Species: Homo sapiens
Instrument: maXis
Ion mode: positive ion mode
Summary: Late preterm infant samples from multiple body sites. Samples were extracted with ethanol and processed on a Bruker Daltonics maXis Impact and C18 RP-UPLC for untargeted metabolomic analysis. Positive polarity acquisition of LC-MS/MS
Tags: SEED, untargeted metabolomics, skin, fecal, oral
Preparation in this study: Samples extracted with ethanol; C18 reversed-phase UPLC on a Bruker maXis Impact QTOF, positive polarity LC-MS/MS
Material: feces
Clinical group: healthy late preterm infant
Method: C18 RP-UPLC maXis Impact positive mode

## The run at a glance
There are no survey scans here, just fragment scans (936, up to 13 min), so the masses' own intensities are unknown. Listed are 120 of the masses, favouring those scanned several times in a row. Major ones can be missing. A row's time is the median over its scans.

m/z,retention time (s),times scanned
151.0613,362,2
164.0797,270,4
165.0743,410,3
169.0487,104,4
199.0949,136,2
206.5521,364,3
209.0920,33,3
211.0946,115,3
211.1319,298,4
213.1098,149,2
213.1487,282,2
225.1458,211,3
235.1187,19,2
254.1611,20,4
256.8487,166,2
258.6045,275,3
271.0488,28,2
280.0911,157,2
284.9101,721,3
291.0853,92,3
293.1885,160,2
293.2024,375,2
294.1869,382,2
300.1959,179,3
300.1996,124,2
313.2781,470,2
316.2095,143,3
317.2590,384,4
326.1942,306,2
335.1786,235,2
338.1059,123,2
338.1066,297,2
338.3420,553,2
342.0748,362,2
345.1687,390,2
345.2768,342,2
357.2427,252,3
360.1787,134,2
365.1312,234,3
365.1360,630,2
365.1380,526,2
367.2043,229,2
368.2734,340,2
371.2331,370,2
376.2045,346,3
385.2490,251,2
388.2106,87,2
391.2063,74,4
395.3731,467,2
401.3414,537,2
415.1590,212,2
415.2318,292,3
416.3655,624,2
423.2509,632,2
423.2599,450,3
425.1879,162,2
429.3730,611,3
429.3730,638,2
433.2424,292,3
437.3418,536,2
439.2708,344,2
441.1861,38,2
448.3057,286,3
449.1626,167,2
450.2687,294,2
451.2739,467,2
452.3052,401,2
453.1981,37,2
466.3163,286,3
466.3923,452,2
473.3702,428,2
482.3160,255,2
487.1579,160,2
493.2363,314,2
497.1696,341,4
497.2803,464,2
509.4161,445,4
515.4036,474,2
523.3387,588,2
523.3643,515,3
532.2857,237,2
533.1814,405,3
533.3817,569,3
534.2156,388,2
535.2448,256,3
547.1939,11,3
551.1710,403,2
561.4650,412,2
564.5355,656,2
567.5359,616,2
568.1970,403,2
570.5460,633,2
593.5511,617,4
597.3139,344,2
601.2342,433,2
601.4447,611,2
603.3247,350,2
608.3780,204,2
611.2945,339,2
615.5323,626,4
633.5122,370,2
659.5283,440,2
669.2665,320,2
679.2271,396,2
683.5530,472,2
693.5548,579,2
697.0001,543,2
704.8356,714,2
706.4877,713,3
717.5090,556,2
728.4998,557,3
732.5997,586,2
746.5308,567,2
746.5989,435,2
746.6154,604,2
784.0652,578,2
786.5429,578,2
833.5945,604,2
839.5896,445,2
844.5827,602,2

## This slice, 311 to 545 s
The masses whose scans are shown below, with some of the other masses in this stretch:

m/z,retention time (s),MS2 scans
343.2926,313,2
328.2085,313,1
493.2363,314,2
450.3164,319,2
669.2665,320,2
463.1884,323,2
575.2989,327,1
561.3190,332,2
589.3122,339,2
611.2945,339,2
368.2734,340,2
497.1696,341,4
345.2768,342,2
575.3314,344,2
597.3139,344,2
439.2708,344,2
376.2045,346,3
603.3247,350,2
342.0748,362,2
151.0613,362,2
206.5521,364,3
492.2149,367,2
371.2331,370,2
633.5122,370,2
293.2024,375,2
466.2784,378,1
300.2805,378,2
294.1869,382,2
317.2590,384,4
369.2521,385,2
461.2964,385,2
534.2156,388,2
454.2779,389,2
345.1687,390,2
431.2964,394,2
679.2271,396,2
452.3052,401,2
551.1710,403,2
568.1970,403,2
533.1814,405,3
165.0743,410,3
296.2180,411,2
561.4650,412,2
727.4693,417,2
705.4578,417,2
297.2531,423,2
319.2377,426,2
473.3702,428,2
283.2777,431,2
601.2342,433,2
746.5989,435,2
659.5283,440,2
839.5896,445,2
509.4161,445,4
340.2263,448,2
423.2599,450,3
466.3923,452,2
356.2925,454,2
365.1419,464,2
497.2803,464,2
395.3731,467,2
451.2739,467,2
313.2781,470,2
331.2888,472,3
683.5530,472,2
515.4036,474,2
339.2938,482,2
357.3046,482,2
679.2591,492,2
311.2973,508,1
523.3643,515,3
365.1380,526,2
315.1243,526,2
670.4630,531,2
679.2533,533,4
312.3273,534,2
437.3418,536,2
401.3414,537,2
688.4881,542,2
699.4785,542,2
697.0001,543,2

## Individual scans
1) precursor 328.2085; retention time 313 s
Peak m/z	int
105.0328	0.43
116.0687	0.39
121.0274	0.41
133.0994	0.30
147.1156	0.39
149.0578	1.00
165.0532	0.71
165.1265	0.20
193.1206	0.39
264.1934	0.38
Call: C17H30NO5+; most likely C17H26O5 as [M+NH4]+. No structure assigned.

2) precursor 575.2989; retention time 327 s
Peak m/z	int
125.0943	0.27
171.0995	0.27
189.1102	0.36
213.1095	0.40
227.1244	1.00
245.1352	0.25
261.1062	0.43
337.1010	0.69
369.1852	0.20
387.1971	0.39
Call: C29H36FN10O2+ fits the precursor's mass; [M+H]+ of C29H35FN10O2. Structure not assigned.
Peak assignments: 213.1095 C7H13N6O2+; 245.1352 C16H18FO+; 261.1062 C19H14F+

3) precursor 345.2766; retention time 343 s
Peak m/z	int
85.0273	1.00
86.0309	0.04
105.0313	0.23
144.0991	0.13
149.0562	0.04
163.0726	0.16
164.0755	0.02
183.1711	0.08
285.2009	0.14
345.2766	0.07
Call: Formula candidates: C23H37O2+ 0.15. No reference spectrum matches.

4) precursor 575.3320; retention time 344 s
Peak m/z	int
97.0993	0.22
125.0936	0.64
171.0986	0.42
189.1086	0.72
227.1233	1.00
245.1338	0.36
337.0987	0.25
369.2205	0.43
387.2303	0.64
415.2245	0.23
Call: No confident formula. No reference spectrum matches.

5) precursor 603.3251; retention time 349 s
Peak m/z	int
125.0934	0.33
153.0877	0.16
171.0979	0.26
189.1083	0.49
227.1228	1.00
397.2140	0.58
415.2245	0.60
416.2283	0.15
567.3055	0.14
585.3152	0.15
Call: Mass differences fit H2O to 585.3152, 2 H2O to 567.3055. No confident formula. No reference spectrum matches.

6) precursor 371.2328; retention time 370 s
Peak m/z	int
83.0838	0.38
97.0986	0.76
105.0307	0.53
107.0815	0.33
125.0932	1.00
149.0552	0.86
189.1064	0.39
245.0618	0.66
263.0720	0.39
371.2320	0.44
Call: No confident formula. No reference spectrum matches.

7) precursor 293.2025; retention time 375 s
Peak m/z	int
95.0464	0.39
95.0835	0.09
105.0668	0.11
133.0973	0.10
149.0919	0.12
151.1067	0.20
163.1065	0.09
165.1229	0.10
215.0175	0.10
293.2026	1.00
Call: No confident formula. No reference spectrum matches.

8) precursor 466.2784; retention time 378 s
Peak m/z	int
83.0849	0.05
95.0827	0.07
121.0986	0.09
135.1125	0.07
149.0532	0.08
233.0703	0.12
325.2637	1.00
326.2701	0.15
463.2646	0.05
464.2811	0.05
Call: Fragments with one fitting formula: 135.1125 C5H15N2O2+, 83.0849 C6H11+. No confident formula. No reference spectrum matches.

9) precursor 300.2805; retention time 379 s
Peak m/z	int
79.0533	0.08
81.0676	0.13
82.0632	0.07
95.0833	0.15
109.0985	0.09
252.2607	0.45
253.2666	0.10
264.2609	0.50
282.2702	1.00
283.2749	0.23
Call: Mass differences fit H2O to 282.2702, 2 H2O to 264.2609. No confident formula. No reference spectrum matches.

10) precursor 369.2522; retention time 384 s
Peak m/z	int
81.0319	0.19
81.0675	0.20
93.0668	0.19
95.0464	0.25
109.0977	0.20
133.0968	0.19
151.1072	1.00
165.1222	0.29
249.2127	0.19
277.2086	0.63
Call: Fragments with one fitting formula: 165.1222 C6H17N2O3+, 151.1072 C5H15N2O3+, 133.0968 C5H13N2O2+. No confident formula. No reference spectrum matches.

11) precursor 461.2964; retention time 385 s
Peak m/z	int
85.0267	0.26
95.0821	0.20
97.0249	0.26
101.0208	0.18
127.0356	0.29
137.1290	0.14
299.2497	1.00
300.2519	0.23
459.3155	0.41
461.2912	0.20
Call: No confident formula. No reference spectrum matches.

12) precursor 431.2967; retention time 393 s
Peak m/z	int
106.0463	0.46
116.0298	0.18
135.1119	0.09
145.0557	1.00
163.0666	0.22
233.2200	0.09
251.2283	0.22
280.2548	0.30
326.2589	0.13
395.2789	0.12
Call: Fragments with one fitting formula: 135.1119 C5H15N2O2+. No confident formula. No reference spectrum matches.

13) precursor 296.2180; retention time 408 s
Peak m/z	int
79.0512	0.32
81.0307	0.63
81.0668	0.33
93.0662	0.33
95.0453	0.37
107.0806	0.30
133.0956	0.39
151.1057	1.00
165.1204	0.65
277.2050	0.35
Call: Fragments with one fitting formula: 107.0806 C3H11N2O2+. No confident formula. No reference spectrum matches.

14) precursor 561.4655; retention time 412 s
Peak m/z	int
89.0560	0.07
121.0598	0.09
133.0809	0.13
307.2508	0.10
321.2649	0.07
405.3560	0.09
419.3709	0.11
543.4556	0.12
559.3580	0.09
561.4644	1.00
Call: Mass differences fit H2O to 543.4556. No confident formula. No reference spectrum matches.

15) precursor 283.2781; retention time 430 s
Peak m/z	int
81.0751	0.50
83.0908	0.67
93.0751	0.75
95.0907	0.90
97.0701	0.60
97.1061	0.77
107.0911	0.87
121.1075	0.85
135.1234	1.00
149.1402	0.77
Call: No confident formula. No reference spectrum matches.

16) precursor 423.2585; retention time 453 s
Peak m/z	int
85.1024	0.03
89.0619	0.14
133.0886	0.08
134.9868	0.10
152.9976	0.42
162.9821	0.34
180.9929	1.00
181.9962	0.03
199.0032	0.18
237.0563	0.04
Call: Ion formula probably C19H36N4NaO5+. The call may need more than this one scan. Some main peaks are unassigned, so the spectrum may be mixed.

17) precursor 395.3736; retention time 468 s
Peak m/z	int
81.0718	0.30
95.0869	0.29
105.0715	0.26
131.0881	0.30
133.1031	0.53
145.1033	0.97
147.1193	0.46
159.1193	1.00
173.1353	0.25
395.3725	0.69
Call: No confident formula. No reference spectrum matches.

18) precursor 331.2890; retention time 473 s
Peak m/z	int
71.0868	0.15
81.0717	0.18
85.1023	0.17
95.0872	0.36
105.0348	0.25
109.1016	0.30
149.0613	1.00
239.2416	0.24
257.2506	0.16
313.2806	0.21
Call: Fragments with one fitting formula: 109.1016 C8H13+, 85.1023 C6H13+. No confident formula. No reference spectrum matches.

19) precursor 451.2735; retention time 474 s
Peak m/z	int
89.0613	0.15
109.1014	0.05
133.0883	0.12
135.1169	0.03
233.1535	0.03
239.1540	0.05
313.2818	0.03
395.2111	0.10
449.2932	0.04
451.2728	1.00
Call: Mass differences fit C4H8 to 395.2111. Fragments with one fitting formula: 135.1169 C10H15+, 109.1014 C8H13+. No confident formula. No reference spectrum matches.

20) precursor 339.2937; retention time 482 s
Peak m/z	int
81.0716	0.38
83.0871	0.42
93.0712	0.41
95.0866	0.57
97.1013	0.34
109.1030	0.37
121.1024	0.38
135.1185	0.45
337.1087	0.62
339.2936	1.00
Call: Fragments with one fitting formula: 97.1013 C7H13+, 95.0866 C7H11+. No confident formula. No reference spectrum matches.

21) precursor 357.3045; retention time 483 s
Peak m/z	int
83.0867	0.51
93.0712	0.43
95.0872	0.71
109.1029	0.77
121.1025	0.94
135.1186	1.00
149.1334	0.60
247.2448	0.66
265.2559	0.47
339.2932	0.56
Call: Mass differences fit H2O to 339.2932. Fragments with one fitting formula: 149.1334 C11H17+, 83.0867 C6H11+. No confident formula. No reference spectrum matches.

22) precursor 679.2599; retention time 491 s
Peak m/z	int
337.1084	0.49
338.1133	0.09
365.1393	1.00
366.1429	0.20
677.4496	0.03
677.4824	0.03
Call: Formula candidates: C33H43O15+ 0.57. Top candidate: [M+H]+ of C33H42O15. Assuming C33H43O15+: assigned ions: 365.1393 C22H21O5+, 337.1084 C20H17O5+. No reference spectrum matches.

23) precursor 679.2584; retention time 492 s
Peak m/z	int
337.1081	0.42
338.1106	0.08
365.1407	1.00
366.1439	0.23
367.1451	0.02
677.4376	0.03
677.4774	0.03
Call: Formula candidates: C33H43O15+ 0.38; C31H44NaO15+ 0.10. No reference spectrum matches.

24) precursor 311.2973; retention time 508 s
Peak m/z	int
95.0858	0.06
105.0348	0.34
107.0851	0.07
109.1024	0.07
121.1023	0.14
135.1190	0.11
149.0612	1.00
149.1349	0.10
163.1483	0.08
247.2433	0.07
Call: Fragments with one fitting formula: 109.1024 C8H13+, 107.0851 C8H11+, 95.0858 C7H11+. No confident formula. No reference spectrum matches.

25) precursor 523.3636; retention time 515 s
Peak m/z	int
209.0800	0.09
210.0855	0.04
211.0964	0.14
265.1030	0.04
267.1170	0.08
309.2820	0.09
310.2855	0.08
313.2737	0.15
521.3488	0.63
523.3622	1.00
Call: Ion formula probably C28H52NaO7+.

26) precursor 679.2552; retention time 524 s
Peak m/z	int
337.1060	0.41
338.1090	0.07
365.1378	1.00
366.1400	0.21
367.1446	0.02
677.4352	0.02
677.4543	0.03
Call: Formula candidates: C28H43N2O17+ 0.18; C31H44NaO15+ 0.10. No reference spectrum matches.

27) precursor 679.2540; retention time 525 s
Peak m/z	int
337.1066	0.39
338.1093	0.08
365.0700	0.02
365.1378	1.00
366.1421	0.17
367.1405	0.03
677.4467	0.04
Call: Formula candidates: C40H39O10+ 0.26. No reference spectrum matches.

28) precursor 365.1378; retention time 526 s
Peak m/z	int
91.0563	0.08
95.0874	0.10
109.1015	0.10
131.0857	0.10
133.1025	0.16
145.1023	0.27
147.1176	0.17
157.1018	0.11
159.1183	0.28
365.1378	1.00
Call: Ion formula probably C22H21O5+.

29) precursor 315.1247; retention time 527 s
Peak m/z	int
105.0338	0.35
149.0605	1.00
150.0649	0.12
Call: [M+H]+ of C18H18O5; probably Diethylene glycol dibenzoate, O=C(OCCOCCOC(=O)c1ccccc1)c1ccccc1 or a near isomer. Estimated probability 0.89.
Structure candidates for C18H18O5 [M+H]+, most likely first: Diethylene glycol dibenzoate, O=C(OCCOCCOC(=O)c1ccccc1)c1ccccc1, p=0.42; not listed, p=0.58
Peak assignments: 105.0338 C7H5O+; 149.0605 C9H9O2+

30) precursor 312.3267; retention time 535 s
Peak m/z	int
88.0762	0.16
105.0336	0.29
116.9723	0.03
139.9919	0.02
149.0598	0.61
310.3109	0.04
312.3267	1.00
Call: The ion is C20H42NO+. A better scan would help confirm this.

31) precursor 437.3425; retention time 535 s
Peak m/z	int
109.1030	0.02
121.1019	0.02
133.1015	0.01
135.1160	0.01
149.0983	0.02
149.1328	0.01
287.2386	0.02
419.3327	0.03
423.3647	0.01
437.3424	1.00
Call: The ion is C30H45O2+. Estimated probability 0.98. Likely class: Prenol lipids. A better scan would help confirm this.
Structure candidates for C30H44O2 [M+H]+, most likely first: CC1CCC2(C)CCC3(C)C(=CC(=O)C4C5(C)C=CC(=O)C(C)(C)C5CCC43C)C2C1C (in silico), p=0.05; CC1(C)CCC2(C)CCC3(C)C(=CC(=O)C4C5(C)C=CC(=O)C(C)(C)C5CCC43C)C2C1 (in silico), p=0.05; not listed, p=0.90
Peak assignments: 121.1019 C9H13+; 133.1015 C10H13+; 135.1160 C10H15+; 149.1328 C11H17+; 287.2386 C20H31O+; 419.3327 C30H43O+ (loss of H2O); 437.3424 C30H45O2+ (precursor)

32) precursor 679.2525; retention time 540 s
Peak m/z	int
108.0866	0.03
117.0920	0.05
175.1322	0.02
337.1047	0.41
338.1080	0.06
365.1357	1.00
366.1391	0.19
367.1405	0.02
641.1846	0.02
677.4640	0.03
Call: Formula candidates: C40H39O10+ 0.13. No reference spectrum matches.

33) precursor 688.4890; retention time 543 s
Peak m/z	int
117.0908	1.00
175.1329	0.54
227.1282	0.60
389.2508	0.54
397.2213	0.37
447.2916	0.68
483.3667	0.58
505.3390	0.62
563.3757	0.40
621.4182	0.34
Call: No confident formula. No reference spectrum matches.

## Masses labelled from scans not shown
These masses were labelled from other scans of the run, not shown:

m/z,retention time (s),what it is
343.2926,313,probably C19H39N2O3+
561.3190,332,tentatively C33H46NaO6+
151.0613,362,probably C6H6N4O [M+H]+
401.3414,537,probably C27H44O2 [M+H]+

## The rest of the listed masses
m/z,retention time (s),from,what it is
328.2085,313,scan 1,probably C17H26O5 [M+NH4]+
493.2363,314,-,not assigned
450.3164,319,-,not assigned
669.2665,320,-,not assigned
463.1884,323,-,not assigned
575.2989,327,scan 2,probably C29H35FN10O2 [M+H]+
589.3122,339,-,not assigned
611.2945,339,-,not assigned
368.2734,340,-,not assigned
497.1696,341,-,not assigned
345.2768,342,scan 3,not assigned
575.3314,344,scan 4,not assigned
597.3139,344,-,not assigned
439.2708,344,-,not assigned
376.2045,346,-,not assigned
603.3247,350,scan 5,not assigned
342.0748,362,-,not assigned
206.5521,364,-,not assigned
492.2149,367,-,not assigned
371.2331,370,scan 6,not assigned
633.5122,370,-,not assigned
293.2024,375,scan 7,not assigned
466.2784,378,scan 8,not assigned
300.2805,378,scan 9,not assigned
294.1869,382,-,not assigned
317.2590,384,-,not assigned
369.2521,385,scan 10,not assigned
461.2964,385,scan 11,not assigned
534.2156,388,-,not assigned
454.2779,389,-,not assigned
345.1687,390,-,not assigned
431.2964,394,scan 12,not assigned
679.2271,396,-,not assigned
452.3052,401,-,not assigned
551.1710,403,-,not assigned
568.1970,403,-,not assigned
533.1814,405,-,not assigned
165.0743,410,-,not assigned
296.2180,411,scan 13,not assigned
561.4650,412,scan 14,not assigned
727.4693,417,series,"likely an ethoxylated polymer, one of a series 44.026 Da apart in neutral mass"
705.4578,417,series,"likely an ethoxylated polymer, one of a series 44.026 Da apart in neutral mass"
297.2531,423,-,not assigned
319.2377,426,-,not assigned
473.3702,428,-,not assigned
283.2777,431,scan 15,not assigned
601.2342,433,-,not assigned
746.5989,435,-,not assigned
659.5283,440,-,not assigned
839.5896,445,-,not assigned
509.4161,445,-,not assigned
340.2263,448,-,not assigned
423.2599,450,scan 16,tentatively C19H36N4NaO5+ (the spectrum may be mixed)
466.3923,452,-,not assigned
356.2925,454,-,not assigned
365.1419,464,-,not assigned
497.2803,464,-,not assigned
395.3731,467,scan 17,not assigned
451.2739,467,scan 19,not assigned
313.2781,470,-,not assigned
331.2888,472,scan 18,not assigned
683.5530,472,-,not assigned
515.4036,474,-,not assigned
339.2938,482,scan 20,not assigned
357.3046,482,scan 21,not assigned
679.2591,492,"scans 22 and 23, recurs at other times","not assigned (perhaps background, or a peak's tail)"
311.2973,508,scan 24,not assigned
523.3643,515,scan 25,tentatively C28H52NaO7+
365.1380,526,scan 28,tentatively C22H21O5+
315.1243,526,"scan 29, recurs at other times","likely Diethylene glycol dibenzoate or an isomer, C18H18O5 [M+H]+, usually a lab contaminant (perhaps background, or a peak's tail)"
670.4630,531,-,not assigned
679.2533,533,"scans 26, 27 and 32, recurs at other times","not assigned (perhaps background, or a peak's tail)"
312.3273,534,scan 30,probably C20H42NO+
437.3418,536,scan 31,probably C30H45O2+
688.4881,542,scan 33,not assigned
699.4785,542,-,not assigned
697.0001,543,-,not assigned